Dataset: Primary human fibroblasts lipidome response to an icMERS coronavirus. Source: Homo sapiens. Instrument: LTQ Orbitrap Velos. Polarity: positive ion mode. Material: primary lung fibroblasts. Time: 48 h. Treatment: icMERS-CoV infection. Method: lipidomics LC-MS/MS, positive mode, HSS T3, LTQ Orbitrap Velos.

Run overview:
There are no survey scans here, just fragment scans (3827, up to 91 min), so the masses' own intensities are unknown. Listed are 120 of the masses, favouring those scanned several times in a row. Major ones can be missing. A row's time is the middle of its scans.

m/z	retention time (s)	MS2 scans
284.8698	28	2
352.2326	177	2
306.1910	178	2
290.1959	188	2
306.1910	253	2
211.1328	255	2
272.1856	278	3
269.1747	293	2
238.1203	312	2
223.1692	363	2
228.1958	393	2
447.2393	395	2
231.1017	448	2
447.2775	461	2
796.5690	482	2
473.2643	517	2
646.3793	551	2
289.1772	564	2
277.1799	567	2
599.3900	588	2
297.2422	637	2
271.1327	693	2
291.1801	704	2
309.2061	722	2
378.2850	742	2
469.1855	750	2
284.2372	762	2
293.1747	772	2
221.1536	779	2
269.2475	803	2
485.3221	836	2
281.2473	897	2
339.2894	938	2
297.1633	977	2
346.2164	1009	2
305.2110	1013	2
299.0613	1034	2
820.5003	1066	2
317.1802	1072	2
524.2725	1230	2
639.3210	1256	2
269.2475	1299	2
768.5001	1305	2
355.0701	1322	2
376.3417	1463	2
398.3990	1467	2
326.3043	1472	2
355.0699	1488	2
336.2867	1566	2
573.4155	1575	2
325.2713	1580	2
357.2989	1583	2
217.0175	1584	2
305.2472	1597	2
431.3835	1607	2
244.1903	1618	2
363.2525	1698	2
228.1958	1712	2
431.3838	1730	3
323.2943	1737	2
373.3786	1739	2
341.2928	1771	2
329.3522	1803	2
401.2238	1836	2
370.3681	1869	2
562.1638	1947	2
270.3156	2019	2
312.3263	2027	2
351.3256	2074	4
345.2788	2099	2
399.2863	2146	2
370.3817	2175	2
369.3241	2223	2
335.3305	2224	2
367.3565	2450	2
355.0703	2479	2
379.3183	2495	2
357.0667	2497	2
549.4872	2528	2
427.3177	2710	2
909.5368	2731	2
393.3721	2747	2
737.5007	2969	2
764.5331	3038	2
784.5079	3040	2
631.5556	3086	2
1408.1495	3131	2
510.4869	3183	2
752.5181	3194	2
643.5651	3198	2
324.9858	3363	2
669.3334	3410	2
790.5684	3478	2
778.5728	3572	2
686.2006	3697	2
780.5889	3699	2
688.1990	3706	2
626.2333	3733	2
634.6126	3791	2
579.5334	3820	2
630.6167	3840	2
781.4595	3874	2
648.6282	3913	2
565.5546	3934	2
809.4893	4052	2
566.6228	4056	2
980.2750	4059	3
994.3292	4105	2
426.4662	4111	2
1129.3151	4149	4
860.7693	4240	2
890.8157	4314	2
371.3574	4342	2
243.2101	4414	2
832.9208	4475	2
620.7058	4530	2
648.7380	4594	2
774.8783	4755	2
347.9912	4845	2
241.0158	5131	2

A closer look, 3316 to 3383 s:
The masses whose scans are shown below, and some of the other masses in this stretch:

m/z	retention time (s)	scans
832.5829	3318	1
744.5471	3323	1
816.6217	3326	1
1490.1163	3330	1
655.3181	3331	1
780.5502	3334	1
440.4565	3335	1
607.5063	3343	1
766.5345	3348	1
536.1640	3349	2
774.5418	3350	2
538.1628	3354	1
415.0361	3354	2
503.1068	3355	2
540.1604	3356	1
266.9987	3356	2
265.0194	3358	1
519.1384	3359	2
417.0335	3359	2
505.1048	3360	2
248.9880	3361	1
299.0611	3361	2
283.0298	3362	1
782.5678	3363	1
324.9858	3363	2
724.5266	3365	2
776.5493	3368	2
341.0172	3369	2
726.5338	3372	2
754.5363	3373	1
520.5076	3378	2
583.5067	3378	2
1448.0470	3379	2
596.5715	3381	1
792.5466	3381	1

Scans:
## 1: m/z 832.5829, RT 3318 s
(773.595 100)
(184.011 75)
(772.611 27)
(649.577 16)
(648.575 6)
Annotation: Tentative composition C48H83NO8P+. A better scan would help confirm this.

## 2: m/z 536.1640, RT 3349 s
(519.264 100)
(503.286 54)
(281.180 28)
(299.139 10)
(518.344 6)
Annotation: Reads as siloxane background ion. A better scan would help confirm this. Confidence 0.93.

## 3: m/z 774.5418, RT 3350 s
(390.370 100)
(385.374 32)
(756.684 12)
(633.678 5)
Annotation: Tentative composition C45H77NO7P+. A better scan would help confirm this.

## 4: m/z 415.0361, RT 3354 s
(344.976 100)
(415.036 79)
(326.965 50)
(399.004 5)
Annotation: Reads as inorganic or metal-containing ion. Confidence 0.80.

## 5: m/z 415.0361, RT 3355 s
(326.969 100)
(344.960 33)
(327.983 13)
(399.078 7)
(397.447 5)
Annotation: Reads as inorganic or metal-containing ion. A better scan would help confirm this. Confidence 0.78.

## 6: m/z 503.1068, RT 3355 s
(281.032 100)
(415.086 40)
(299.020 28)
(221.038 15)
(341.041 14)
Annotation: Reads as siloxane background ion. A better scan would help confirm this. Confidence 0.93.

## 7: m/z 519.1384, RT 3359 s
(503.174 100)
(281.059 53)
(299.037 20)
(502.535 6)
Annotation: Reads as siloxane background ion. A better scan would help confirm this. Confidence 0.93.

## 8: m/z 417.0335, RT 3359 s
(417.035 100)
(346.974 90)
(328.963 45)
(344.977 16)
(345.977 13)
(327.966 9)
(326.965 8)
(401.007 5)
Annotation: Reads as inorganic or metal-containing ion. Confidence 0.80.

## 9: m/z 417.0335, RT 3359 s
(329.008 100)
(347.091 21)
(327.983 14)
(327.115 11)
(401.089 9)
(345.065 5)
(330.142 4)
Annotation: Reads as inorganic or metal-containing ion. A better scan would help confirm this. Confidence 0.78.

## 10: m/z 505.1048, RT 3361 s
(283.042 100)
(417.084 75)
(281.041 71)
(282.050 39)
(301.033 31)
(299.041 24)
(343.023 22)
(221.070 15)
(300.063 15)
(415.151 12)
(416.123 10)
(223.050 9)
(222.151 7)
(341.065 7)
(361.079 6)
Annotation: Reads as siloxane background ion. A better scan would help confirm this. Confidence 0.93.

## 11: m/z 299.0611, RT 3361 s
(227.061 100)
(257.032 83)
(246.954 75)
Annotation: Tentative composition C13H16ClN2O2S+.

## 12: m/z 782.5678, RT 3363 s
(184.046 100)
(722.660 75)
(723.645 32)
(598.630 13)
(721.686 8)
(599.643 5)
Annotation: Tentative composition C44H81NO8P+.

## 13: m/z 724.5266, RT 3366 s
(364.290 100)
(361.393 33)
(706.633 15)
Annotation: Ion formula C41H75NO7P+; adduct and structure open. Confidence 0.98. Likely class: Glycerophospholipids. A better scan would help confirm this.

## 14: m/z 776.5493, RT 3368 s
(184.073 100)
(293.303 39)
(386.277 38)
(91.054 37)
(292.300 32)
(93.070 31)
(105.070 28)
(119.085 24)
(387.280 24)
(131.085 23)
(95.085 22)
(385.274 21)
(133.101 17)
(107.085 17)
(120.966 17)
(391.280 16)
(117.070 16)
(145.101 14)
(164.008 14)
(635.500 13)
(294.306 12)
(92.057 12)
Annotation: Tentative composition C45H77NO7P+. The selected precursor is its M+2 isotope peak. Confidence 0.68.

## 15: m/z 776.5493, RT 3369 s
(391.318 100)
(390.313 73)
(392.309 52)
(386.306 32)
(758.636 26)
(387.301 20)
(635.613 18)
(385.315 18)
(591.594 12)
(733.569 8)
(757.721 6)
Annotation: Tentative composition C45H77NO7P+. The selected precursor is its M+2 isotope peak. Confidence 0.65.

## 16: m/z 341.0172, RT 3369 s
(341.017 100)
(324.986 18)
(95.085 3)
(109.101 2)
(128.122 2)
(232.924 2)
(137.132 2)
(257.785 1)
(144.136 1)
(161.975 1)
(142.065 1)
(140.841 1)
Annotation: Small ions: 137.132 C10H17+, 109.101 C8H13+, 95.085 C7H11+. Formula candidates: C14H14ClN2O2S2+ 0.45.

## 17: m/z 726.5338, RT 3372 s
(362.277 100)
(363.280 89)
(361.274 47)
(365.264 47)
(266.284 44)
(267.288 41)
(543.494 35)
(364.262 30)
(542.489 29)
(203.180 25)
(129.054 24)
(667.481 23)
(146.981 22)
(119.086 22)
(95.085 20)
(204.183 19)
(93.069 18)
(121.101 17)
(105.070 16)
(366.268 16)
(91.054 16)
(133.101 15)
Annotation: Tentative composition C41H75NO7P+. The selected precursor is its M+2 isotope peak. Confidence 0.72.

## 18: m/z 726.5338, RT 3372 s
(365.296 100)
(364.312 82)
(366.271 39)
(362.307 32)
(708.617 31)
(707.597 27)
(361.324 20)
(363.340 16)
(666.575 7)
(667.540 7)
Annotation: Tentative composition C41H75NO7P+. The selected precursor is its M+2 isotope peak. Confidence 0.53.

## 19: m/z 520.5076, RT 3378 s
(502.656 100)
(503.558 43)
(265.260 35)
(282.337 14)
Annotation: Ion formula C34H66NO2+; adduct and structure open. A better scan would help confirm this. Some main peaks are unassigned, so the spectrum may be mixed.

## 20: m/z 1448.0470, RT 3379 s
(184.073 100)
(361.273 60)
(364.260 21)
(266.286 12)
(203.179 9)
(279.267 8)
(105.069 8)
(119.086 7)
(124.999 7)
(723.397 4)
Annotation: A weak lead: PE O-36:5, C41H74NO7P, [2M+H]+. This ion alone may not settle the call. Confidence 0.51.
Assigned peaks:
- 364.260 = C18H39NO4P+
- 361.273 = C23H37O3+
- 279.267 = C19H35O+
- 203.179 = C15H23+
- 184.073 = C5H15NO4P+
- 124.999 = C2H6O4P+
- 119.086 = C9H11+
- 105.069 = C8H9+

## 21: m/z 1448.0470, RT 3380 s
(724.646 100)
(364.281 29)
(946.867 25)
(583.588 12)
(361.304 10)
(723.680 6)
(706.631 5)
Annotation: Tentative composition C82H149N2O14P2+. This ion alone may not settle the call. Some main peaks are unassigned, so the spectrum may be mixed.

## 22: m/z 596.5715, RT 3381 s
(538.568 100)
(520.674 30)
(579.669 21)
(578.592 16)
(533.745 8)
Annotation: Reads as inorganic or metal-containing ion. Confidence 0.65.

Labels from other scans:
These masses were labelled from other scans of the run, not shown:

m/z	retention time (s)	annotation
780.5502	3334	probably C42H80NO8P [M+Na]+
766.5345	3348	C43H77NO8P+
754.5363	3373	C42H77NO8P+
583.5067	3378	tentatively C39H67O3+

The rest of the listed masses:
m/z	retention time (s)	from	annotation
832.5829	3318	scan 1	tentatively C48H83NO8P+
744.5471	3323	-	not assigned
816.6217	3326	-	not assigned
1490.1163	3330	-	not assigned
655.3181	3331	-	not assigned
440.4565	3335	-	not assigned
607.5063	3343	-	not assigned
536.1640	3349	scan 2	probably a siloxane background ion
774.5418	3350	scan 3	tentatively C45H77NO7P+
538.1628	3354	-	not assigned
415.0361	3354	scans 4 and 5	probably an inorganic or metal-containing ion
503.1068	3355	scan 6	probably a siloxane background ion
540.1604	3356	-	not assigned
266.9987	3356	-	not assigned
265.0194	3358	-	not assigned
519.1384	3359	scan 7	probably a siloxane background ion
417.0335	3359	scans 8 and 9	probably an inorganic or metal-containing ion
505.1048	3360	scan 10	probably a siloxane background ion
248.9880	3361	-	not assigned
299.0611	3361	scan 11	tentatively C13H16ClN2O2S+
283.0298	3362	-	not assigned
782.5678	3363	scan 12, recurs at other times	tentatively C44H81NO8P+ (perhaps background, or a peak's tail)
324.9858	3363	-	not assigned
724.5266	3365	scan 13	probably C41H75NO7P+
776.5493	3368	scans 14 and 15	perhaps an isotope peak of C45H77NO7P+
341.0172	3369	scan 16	not assigned
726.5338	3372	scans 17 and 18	perhaps an isotope peak of C41H75NO7P+
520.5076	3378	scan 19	probably C34H66NO2+ (the spectrum may be mixed)
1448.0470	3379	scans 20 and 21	tentatively PE O-36:5, C41H74NO7P [2M+H]+
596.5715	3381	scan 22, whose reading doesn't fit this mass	not assigned
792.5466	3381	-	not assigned